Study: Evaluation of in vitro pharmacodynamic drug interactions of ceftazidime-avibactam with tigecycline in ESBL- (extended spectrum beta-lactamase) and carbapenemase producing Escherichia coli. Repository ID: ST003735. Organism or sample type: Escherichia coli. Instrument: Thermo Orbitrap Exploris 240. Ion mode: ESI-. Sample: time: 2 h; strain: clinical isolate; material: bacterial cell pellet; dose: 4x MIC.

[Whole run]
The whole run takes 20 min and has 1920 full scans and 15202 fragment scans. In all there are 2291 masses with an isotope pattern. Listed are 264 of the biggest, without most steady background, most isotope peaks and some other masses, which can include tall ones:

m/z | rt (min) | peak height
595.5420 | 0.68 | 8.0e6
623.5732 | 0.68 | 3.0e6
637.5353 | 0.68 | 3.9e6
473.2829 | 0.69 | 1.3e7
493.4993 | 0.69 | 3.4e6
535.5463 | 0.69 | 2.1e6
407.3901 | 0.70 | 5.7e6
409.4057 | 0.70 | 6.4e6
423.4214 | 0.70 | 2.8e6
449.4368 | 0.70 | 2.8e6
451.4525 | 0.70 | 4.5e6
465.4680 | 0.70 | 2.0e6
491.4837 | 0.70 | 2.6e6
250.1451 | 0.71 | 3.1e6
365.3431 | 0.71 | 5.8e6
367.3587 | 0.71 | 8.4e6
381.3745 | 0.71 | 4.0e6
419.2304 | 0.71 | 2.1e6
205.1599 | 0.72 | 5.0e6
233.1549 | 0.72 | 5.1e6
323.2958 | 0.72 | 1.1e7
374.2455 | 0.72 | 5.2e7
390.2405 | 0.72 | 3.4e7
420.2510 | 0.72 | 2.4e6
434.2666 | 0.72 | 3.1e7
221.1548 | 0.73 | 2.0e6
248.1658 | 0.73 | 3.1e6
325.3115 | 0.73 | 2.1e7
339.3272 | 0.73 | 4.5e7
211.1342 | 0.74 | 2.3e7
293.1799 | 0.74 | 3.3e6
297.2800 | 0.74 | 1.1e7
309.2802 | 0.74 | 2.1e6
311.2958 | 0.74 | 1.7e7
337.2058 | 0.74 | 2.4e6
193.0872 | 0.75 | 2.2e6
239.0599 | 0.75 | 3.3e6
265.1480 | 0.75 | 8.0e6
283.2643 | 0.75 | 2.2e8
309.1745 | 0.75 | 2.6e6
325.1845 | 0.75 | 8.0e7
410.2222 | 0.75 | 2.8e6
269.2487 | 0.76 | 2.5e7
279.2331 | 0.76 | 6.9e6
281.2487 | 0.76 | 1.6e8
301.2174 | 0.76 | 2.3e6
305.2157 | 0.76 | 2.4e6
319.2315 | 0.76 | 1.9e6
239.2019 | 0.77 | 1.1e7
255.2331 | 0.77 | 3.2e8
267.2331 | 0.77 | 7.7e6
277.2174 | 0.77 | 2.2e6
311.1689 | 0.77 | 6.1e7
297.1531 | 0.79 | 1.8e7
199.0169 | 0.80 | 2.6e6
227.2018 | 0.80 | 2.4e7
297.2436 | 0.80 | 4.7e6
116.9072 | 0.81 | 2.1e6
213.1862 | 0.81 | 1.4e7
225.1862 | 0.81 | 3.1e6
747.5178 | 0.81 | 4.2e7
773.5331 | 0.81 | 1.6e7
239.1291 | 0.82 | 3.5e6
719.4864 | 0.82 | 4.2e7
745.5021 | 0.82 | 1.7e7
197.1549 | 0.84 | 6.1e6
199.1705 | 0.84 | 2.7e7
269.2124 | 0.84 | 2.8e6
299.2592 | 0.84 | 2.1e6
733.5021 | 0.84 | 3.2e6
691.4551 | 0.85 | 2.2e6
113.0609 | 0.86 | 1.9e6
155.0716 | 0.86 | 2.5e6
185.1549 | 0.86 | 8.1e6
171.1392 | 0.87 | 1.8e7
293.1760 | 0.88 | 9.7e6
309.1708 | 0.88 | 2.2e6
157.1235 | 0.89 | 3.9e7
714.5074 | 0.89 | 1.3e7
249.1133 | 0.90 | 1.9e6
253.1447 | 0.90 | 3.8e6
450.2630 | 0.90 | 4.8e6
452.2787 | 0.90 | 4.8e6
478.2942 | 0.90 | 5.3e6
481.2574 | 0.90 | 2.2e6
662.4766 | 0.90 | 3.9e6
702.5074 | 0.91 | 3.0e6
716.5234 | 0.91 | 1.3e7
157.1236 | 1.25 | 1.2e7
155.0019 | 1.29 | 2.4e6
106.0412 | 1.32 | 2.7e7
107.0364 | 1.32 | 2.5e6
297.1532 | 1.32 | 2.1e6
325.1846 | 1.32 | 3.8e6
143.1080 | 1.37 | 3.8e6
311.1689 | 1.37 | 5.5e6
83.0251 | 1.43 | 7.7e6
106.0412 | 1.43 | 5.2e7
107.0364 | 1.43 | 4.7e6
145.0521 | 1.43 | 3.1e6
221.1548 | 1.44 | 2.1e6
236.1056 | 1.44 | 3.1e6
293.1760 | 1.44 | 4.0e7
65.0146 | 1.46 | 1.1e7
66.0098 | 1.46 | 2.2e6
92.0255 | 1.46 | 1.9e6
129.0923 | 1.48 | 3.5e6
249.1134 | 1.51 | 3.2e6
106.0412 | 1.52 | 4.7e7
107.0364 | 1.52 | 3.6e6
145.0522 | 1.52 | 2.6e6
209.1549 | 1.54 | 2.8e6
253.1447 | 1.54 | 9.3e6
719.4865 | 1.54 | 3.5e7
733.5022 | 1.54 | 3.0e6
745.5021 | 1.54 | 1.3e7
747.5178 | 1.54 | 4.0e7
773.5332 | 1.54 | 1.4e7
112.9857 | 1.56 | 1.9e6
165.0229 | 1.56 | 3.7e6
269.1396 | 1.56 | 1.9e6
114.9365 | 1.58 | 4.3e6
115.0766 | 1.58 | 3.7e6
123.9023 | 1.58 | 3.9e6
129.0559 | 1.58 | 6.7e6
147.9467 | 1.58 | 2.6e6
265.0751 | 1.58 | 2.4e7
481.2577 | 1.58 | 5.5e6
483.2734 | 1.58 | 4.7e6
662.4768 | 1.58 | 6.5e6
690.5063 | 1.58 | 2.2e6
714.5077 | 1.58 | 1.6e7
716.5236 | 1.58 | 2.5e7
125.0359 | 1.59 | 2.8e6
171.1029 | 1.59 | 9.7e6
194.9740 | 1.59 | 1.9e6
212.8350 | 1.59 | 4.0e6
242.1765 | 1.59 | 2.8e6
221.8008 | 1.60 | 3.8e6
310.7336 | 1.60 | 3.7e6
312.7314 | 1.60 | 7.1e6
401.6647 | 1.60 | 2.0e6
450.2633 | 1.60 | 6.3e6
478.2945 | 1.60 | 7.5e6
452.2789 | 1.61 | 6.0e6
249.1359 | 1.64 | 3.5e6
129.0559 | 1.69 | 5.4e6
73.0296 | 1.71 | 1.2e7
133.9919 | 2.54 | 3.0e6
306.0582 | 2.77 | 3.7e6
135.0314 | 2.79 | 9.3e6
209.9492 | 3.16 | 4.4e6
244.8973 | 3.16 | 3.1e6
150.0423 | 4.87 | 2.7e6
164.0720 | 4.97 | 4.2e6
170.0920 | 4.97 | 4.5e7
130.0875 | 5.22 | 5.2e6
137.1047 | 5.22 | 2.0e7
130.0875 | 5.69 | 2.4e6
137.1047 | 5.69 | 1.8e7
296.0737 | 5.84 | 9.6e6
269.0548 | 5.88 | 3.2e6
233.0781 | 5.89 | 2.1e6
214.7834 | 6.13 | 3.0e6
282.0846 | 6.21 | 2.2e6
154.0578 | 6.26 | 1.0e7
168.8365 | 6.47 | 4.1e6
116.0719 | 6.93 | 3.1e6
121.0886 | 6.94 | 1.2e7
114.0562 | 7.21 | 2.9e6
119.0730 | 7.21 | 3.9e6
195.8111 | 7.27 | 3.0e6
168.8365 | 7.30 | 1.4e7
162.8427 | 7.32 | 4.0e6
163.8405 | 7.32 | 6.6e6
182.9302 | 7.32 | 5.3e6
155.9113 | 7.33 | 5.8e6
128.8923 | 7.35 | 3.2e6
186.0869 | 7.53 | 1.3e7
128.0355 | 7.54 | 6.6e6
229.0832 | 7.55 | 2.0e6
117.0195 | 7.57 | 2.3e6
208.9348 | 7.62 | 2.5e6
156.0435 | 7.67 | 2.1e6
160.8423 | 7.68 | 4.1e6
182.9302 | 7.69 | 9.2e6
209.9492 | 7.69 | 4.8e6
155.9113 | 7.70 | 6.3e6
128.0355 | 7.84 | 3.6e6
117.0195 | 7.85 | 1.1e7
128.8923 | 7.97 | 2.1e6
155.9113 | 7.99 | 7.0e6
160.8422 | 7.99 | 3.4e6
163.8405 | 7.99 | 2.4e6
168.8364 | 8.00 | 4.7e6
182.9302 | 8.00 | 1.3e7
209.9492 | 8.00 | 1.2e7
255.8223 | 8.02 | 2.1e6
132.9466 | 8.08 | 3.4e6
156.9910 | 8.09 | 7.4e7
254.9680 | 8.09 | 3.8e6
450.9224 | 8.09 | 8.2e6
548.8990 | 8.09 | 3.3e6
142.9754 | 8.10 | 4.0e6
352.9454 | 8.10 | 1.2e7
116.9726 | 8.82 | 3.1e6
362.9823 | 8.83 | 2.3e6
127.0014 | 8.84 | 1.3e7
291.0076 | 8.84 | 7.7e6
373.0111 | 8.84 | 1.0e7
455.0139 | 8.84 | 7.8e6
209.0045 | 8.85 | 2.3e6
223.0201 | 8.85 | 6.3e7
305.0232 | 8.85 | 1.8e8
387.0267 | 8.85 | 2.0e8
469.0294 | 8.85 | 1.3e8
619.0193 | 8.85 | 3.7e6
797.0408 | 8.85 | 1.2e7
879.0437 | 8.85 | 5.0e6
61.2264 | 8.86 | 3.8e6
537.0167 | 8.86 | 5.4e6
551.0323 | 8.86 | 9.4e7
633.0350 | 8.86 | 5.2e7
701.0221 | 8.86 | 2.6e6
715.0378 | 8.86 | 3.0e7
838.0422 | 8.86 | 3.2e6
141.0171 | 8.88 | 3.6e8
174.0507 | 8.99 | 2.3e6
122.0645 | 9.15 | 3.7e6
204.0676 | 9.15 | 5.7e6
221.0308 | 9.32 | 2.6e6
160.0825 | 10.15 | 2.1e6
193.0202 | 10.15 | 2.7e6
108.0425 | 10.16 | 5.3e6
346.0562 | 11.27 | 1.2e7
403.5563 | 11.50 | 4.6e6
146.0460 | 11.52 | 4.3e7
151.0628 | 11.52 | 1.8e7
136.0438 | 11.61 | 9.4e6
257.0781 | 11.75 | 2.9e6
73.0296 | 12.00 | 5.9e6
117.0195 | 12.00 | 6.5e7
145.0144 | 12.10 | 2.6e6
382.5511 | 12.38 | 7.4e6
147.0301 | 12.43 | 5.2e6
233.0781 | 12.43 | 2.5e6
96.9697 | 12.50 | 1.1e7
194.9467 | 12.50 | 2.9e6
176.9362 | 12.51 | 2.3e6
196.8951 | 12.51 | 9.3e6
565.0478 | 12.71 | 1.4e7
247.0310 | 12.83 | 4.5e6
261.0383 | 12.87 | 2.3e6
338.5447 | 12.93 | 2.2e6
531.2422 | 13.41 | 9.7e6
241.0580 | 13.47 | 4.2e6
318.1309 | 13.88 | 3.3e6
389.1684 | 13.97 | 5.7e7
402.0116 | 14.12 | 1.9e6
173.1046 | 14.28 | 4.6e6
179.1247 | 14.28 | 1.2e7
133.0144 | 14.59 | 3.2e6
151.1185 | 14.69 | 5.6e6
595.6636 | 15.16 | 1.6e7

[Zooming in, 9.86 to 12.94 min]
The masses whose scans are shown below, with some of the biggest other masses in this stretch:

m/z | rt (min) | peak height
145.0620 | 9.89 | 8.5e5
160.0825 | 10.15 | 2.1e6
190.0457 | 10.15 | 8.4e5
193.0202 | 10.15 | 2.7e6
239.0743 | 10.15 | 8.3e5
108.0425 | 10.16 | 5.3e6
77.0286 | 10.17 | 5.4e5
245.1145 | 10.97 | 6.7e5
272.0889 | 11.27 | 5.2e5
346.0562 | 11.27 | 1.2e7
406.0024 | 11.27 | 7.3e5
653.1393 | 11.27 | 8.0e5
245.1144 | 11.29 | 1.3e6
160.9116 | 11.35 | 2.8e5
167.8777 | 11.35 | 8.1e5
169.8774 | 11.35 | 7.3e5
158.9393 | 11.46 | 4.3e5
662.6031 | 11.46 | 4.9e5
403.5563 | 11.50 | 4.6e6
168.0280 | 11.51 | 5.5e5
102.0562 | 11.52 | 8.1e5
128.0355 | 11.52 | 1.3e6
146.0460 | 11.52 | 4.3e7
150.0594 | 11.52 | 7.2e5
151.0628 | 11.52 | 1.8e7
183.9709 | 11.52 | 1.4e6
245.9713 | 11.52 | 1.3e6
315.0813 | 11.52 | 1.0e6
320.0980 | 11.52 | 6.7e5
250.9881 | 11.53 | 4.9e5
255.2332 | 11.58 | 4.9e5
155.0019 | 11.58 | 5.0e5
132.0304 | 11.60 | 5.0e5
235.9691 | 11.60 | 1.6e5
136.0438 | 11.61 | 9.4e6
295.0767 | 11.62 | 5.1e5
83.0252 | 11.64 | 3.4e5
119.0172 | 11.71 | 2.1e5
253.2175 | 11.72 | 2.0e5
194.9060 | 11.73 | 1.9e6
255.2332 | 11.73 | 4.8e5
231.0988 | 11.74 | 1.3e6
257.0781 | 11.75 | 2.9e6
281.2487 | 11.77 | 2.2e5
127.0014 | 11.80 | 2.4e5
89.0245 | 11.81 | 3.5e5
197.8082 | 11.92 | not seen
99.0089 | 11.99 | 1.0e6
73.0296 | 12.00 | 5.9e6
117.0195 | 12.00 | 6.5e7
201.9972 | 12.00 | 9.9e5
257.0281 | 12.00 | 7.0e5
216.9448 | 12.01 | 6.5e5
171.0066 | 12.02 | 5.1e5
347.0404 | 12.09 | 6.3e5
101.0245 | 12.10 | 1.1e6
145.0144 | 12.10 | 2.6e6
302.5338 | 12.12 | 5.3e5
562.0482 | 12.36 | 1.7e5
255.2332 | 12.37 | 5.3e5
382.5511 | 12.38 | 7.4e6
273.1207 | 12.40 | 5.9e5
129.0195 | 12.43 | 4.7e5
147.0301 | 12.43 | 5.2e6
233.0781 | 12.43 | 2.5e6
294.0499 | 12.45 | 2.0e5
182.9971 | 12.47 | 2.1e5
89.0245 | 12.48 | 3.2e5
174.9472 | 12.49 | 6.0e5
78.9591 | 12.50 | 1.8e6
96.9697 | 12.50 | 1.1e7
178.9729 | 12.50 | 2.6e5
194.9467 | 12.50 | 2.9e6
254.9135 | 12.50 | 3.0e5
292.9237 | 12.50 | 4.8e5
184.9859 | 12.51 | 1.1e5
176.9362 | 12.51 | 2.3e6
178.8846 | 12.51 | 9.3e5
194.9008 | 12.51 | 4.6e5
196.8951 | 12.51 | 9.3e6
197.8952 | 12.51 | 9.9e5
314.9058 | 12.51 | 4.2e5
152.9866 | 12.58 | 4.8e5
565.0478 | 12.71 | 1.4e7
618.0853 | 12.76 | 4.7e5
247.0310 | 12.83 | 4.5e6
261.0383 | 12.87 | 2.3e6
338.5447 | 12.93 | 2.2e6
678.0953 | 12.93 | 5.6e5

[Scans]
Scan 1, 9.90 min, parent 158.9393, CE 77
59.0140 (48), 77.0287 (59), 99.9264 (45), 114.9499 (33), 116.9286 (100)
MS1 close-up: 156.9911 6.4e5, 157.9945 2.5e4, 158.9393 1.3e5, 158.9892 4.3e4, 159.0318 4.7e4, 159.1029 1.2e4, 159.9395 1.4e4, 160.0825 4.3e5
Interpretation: Reads as inorganic or metal-containing ion. (p = 0.80) The spectrum may be mixed.

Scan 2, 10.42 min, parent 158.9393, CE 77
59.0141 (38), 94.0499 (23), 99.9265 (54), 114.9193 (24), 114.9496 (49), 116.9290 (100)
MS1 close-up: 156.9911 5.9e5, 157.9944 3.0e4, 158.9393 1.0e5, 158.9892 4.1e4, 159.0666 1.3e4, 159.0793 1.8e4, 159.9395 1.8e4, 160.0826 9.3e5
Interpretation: Reads as inorganic or metal-containing ion. (p = 0.80)

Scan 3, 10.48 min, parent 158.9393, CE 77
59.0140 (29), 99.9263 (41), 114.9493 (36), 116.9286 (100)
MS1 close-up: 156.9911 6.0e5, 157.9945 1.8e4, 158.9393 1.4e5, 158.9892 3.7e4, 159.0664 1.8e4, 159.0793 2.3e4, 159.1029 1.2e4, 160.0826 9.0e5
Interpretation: Reads as inorganic or metal-containing ion. (p = 0.80)

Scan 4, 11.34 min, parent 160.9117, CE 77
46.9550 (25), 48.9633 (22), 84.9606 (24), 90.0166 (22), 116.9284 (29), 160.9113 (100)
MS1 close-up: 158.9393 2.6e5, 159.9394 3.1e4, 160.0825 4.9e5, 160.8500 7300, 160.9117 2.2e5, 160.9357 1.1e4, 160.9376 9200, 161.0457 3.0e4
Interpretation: Reads as inorganic or metal-containing ion. (p = 0.65)

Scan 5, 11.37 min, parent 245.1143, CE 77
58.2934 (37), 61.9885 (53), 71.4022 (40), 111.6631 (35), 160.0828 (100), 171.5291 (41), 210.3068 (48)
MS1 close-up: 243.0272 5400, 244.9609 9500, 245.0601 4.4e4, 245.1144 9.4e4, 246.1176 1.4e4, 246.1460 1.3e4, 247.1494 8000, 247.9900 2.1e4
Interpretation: Composition C10H17N2O5-; not identified further. This scan alone may not settle the call. Much of the strong signal is not assigned to this ion.

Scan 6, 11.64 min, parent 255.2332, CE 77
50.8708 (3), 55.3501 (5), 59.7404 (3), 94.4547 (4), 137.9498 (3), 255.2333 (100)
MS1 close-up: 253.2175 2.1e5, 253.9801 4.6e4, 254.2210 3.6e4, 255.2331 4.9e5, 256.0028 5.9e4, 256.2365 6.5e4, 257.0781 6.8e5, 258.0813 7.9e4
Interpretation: Composition C16H31O2-; not identified further. This scan alone may not settle the call.

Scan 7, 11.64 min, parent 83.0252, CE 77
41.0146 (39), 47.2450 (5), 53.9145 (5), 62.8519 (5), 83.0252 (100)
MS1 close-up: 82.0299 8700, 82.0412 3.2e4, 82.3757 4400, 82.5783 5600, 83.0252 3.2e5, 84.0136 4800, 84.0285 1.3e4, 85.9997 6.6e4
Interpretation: C3H3N2O-; most likely C3H4N2O as [M-H]-. No structure assigned. This scan alone may not settle the call. (p = 0.92).
Structure candidates for C3H4N2O [M-H]-, most likely first: N-cyanoacetamide, CC(=O)NC#N (38%); other (62%)

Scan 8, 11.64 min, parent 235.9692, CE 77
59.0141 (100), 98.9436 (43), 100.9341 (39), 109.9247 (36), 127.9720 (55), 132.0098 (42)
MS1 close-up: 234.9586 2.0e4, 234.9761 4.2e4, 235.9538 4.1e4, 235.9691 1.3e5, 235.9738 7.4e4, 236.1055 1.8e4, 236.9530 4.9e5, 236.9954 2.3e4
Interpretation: Reads as inorganic or metal-containing ion. (p = 0.80) The spectrum may be mixed.

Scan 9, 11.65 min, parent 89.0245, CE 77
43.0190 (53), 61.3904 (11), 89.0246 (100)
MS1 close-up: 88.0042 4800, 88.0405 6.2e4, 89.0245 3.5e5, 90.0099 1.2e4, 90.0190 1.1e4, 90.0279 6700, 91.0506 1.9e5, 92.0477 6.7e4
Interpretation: Composition C3H5O3-; not identified further. This scan alone may not settle the call. (p = 0.98).
Peak formulas, by exact mass: 43.0190 C2H3O- (loss of CH2O2); 89.0246 precursor

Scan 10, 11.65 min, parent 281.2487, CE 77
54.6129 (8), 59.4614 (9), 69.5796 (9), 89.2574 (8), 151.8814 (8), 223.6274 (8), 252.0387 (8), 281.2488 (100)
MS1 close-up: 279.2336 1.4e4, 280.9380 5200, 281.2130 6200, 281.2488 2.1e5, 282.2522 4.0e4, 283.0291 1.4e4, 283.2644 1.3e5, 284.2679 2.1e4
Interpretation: Composition C18H33O2-; not identified further. This scan alone may not settle the call.

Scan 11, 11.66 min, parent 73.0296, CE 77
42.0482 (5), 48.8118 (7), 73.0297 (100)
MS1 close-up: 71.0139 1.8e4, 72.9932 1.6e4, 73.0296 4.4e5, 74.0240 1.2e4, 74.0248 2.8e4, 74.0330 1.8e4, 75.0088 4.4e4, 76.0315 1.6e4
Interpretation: Best ion formula, uncertain: C3H5O2-. This scan alone may not settle the call.

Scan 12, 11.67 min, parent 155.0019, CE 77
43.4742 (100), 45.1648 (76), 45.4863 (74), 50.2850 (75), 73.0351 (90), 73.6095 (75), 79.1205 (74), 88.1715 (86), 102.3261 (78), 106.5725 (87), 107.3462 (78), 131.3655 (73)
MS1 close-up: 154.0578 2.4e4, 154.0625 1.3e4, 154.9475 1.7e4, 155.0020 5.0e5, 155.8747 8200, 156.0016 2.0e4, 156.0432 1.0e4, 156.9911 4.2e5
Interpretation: Best ion formula, uncertain: C3H7O5S-. This scan alone may not settle the call. Much of the strong signal is not assigned to this ion.

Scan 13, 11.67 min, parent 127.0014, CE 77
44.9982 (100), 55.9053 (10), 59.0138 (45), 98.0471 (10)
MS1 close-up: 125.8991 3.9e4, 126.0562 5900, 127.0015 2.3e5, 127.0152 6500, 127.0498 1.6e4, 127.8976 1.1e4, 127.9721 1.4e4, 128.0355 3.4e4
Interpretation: Reads as salt cluster ion (C3H4O4Na-). (p = 0.97)

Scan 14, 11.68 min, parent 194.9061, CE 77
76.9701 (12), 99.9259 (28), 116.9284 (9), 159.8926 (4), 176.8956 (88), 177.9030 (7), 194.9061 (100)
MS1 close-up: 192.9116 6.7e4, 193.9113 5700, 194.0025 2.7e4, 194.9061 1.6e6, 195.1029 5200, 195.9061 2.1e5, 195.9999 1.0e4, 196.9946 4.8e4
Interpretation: Reads as inorganic or metal-containing ion. (p = 0.80)

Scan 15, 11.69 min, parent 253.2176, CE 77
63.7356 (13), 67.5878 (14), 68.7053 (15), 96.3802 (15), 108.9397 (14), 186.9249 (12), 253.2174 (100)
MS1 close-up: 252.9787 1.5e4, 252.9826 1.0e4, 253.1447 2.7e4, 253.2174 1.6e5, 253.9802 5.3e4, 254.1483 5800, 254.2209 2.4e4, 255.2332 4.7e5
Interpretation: Composition C16H29O2-; not identified further. This scan alone may not settle the call.

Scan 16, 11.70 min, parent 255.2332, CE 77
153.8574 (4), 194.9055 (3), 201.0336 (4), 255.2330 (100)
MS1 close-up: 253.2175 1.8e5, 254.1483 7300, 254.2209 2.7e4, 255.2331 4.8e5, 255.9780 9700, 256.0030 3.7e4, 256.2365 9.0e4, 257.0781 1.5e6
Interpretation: Best ion formula, uncertain: C16H31O2-.

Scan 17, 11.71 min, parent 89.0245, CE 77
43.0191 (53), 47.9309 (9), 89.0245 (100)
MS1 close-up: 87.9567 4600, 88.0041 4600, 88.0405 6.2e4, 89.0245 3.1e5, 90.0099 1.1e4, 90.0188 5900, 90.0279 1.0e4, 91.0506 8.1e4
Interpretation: Composition C3H5O3-; not identified further. This scan alone may not settle the call. (p = 0.98).
Peak formulas, by exact mass: 43.0191 C2H3O- (loss of CH2O2); 89.0245 precursor

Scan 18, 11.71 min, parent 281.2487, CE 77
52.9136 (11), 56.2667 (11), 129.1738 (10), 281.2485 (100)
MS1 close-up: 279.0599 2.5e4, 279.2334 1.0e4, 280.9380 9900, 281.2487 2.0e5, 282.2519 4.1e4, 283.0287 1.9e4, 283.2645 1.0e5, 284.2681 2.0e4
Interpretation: Composition C18H33O2-; not identified further. This scan alone may not settle the call.

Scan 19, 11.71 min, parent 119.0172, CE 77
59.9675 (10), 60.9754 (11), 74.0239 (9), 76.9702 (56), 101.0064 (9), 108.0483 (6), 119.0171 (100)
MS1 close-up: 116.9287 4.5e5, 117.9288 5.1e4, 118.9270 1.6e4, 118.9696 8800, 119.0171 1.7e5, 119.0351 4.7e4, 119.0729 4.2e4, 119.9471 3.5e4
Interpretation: Best ion formula, uncertain: C4H7O2S-. (p = 0.51). Likely class: Sulfonyls.
Peak formulas, by exact mass: 60.9754 CHOS- (loss of C3H6O); 76.9702 CHO2S- (loss of C3H6); 101.0064 C4H5OS- (loss of H2O); 119.0171 precursor

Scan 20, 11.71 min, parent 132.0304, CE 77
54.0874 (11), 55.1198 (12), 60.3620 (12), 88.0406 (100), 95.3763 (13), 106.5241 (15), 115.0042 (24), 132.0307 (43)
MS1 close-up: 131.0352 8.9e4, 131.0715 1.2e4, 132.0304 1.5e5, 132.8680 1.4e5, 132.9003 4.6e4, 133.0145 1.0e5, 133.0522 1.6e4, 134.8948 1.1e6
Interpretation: [M-H]- of C4H7NO4: Aspartic acid, NC(CC(=O)O)C(=O)O. (p = 0.96). Likely class: Carboxylic acids and derivatives.
Peak formulas, by exact mass: 88.0406 C3H6NO2- (loss of CO2); 115.0042 C4H3O4- (loss of NH3); 132.0307 precursor
Structure candidates for C4H7NO4 [M-H]-, most likely first: Aspartic acid, NC(CC(=O)O)C(=O)O (96%); other (4%)

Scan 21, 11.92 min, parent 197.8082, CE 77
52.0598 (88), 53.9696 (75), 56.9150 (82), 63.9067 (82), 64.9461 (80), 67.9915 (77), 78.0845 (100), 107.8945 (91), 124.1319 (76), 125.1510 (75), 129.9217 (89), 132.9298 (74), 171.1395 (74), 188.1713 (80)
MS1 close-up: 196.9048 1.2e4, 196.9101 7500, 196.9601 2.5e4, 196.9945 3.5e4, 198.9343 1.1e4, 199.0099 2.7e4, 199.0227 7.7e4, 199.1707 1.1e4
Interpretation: Reads as inorganic or metal-containing ion. (p = 0.65)

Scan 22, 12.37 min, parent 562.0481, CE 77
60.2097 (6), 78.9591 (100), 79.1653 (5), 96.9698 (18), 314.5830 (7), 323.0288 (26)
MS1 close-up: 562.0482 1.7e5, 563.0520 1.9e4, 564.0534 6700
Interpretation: C15H22N3O16P2-; most likely C15H23N3O16P2 as [M-H]-. No structure assigned. (p = 0.98).
Peak formulas, by exact mass: 78.9591 O3P-; 96.9698 H2O4P-; 323.0288 C9H12N2O9P-
Structure candidates for C15H23N3O16P2 [M-H]-, most likely first: UDP-4-deoxy-4-formamido-arabinopyranose, O=CNC1COC(OP(=O)(O)OP(=O)(O)OCC2OC(n3ccc(=O)[nH]c3=O)C(O)C2O)C(O)C1O (15%); other (85%)

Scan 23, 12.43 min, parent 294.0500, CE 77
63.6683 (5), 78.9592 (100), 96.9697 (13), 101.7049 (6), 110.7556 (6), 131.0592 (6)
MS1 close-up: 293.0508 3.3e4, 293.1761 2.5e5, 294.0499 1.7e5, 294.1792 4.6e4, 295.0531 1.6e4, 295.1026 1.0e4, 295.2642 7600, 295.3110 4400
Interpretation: C8H13N3O7P-; most likely C8H14N3O7P as [M-H]-. No structure assigned. (p = 0.93).
Peak formulas, by exact mass: 78.9592 O3P-; 96.9697 H2O4P-
Structure candidates for C8H14N3O7P [M-H]-, most likely first: 5-Aminoimidazole ribotide, Nc1c[nH]c[n+]1C1OC(COP(=O)([O-])O)C(O)C1O (37%); other (63%)

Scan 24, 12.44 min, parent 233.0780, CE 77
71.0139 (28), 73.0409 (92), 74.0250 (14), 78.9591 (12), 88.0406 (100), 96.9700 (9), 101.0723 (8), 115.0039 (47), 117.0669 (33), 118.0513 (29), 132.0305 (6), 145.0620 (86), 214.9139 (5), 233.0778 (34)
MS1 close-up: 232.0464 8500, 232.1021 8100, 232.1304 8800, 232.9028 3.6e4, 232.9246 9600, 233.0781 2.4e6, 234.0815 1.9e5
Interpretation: Composition C8H13N2O6-; not identified further. (p = 1.00). Likely class: Carboxylic acids and derivatives.
Peak formulas, by exact mass: 71.0139 C3H3O2-; 73.0409 C2H5N2O-; 74.0250 C2H4NO2-; 88.0406 C3H6NO2-; 101.0723 C4H9N2O-; 115.0039 C4H3O4-; 117.0669 C4H9N2O2-; 118.0513 C4H8NO3-; 132.0305 C4H6NO4-; 145.0620 C5H9N2O3- (loss of C3H4O3); 233.0778 precursor

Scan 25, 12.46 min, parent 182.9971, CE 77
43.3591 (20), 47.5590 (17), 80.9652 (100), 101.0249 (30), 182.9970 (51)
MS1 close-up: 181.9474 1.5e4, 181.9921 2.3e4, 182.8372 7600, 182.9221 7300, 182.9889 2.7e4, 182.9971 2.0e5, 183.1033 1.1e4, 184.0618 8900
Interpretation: Composition C4H7O6S-; not identified further. (p = 0.99).
Peak formulas, by exact mass: 80.9652 HO3S-; 101.0249 C4H5O3- (loss of H2O3S); 182.9970 precursor

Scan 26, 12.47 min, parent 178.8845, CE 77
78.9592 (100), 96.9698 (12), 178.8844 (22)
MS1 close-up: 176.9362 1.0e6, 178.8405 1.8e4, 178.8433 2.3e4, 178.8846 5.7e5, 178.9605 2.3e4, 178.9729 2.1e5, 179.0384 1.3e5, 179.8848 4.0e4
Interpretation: Reads as inorganic or metal-containing ion. (p = 0.65)

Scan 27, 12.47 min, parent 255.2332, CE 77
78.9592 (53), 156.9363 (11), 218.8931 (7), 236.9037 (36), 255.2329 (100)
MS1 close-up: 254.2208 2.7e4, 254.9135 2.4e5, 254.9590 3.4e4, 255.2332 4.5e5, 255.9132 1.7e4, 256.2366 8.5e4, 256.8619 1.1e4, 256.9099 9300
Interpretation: Best ion formula, uncertain: C16H31O2-. Possibly formed in the source. Much of the strong signal is not assigned to this ion.

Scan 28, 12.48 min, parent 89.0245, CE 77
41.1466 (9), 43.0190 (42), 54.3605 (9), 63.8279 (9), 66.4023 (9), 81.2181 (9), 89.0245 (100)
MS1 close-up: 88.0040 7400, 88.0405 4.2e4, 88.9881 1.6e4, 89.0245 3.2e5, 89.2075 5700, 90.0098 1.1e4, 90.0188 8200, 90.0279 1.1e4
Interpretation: Composition C3H5O3-; not identified further. This scan alone may not settle the call.

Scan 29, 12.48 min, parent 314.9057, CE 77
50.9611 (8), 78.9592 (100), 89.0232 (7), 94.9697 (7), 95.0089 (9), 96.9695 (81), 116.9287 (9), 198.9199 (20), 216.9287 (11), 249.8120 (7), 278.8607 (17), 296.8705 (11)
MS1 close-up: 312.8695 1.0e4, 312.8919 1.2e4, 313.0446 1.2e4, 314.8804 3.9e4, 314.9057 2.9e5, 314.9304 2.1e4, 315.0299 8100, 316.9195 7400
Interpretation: Reads as inorganic or metal-containing ion. (p = 0.80)

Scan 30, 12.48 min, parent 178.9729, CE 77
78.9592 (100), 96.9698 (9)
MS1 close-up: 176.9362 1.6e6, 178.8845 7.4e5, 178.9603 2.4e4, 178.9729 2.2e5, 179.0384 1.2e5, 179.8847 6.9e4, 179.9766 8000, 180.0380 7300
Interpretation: Best ion formula, uncertain: C2H5NaO6P-. Another ion of the same compound would help confirm this. (p = 0.69) The spectrum may be mixed.
Peak formulas, by exact mass: 78.9592 O3P-; 96.9698 H2O4P- (loss of C2H3NaO2)

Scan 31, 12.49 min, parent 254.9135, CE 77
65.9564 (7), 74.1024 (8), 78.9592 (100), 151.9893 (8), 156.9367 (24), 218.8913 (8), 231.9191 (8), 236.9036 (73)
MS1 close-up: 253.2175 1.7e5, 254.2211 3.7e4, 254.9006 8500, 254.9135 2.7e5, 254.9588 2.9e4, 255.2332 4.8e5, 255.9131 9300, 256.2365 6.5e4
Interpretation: Reads as inorganic or metal-containing ion. (p = 0.80) The spectrum may be mixed.

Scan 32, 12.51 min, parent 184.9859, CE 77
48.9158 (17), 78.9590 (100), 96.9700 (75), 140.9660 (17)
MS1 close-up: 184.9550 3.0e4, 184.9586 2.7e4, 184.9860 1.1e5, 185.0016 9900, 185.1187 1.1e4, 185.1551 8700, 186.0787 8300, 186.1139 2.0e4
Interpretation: C3H6O7P-; most likely C3H7O7P as [M-H]-. No structure assigned. (p = 0.98).
Peak formulas, by exact mass: 78.9590 O3P-; 96.9700 H2O4P- (loss of C3H4O3)

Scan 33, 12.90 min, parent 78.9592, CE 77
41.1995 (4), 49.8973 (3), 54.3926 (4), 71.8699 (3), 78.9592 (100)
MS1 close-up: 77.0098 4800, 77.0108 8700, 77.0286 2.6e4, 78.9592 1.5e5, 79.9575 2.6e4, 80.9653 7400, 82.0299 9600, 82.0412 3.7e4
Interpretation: Best ion formula, uncertain: CClO2-. This scan alone may not settle the call.

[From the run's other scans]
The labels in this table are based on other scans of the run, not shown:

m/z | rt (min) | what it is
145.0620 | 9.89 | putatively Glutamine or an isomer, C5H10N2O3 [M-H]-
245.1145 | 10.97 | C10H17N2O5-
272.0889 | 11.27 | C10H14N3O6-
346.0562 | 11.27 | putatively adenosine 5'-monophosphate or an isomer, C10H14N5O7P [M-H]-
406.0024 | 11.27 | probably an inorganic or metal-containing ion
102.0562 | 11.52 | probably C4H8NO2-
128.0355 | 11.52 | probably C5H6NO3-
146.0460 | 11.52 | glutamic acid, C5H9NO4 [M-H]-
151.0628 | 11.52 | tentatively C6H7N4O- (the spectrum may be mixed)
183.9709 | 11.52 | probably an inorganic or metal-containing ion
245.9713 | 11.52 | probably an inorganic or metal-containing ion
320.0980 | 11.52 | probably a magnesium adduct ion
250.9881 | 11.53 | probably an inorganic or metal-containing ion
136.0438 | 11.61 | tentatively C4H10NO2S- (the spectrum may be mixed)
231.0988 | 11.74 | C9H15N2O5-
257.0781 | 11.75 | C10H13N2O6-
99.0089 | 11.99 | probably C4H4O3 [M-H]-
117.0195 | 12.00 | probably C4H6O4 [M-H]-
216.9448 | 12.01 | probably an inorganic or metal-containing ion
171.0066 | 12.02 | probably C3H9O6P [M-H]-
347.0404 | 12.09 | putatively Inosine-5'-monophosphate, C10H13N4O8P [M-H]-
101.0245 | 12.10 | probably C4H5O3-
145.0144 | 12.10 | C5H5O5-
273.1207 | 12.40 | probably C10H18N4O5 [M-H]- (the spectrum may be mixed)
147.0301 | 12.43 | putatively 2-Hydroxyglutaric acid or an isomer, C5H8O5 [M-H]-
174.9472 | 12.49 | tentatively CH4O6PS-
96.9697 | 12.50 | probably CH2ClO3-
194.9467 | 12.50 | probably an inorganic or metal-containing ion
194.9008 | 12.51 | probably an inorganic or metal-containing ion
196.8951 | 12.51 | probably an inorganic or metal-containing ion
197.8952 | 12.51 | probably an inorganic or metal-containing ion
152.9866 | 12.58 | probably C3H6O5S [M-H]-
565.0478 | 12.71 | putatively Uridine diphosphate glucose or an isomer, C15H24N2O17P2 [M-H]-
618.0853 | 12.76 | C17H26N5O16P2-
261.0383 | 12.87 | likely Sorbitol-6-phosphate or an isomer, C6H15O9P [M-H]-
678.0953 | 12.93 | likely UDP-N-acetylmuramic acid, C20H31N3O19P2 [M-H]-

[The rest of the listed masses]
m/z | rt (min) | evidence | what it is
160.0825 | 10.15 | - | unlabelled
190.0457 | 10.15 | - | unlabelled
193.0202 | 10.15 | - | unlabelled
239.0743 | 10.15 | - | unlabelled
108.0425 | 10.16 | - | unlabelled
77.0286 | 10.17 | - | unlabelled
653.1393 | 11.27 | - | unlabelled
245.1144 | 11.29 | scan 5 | probably C10H17N2O5- (the spectrum may be mixed)
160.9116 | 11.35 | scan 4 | probably an inorganic or metal-containing ion
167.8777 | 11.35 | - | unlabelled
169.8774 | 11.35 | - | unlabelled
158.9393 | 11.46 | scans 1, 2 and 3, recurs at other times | probably an inorganic or metal-containing ion (perhaps background, or a peak's tail)
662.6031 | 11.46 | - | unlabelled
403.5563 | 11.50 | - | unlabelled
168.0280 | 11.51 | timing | probably [M+Na-2H]- of the molecule that gives 146.0460 (glutamic acid)
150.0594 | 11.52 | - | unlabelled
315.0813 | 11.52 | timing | probably [2M+Na-2H]- of the molecule that gives 146.0460 (glutamic acid)
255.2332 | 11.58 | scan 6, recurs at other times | probably C16H31O2- (perhaps background, or a peak's tail)
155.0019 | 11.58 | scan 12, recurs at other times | tentatively C3H7O5S- (the spectrum may be mixed) (perhaps background, or a peak's tail)
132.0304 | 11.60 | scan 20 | Aspartic acid, C4H7NO4 [M-H]-
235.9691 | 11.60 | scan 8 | probably an inorganic or metal-containing ion
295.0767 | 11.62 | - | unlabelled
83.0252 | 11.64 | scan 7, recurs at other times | probably C3H4N2O [M-H]- (perhaps background, or a peak's tail)
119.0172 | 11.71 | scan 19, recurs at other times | tentatively C4H7O2S- (perhaps background, or a peak's tail)
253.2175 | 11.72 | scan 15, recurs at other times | probably C16H29O2- (perhaps background, or a peak's tail)
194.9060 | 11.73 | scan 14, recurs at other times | probably an inorganic or metal-containing ion (perhaps background, or a peak's tail)
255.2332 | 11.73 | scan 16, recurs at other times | tentatively C16H31O2- (perhaps background, or a peak's tail)
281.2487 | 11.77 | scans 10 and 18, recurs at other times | probably C18H33O2- (perhaps background, or a peak's tail)
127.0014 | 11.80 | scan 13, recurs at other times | probably a salt cluster ion (perhaps background, or a peak's tail)
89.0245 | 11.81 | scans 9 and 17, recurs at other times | probably C3H5O3- (perhaps background, or a peak's tail)
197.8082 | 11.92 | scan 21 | probably an inorganic or metal-containing ion (not in the survey scan, so doubtful)
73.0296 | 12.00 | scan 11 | tentatively C3H5O2-
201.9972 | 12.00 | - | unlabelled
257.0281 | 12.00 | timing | probably [2M+Na-2H]- of the molecule that gives 117.0195 (C4H6O4)
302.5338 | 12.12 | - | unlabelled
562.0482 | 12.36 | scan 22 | probably C15H23N3O16P2 [M-H]-
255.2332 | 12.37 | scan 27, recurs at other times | tentatively C16H31O2- (the spectrum may be mixed) (perhaps background, or a peak's tail)
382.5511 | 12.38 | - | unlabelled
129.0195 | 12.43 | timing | probably [M-H-H2O]- of the molecule that gives 147.0301 (putatively 2-Hydroxyglutaric acid or an isomer)
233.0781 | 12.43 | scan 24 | C8H13N2O6-
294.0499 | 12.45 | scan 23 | probably C8H14N3O7P [M-H]-
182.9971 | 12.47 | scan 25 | C4H7O6S-
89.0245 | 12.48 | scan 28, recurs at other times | probably C3H5O3- (perhaps background, or a peak's tail)
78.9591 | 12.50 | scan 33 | tentatively CClO2-
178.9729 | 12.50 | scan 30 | tentatively C2H5NaO6P- (the spectrum may be mixed)
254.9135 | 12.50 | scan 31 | probably an inorganic or metal-containing ion
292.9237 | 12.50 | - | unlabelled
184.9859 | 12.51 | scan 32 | probably C3H7O7P [M-H]-
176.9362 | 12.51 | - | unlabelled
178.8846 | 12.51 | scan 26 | probably an inorganic or metal-containing ion
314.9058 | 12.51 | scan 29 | probably an inorganic or metal-containing ion
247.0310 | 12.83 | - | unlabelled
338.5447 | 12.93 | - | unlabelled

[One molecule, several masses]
- At 11.52 min, 3 masses probably come from one molecule, glutamic acid (C5H9NO4): 146.0460 [M-H]-, 168.0280 [M+Na-2H]- and 315.0813 [2M+Na-2H]-.
- At 12.00 min, 2 masses probably come from one molecule, C4H6O4: 117.0195 [M-H]- and 257.0281 [2M+Na-2H]-.
- At 12.43 min, 2 masses probably come from one molecule, putatively 2-Hydroxyglutaric acid or an isomer (C5H8O5): 147.0301 [M-H]- and 129.0195 [M-H-H2O]-.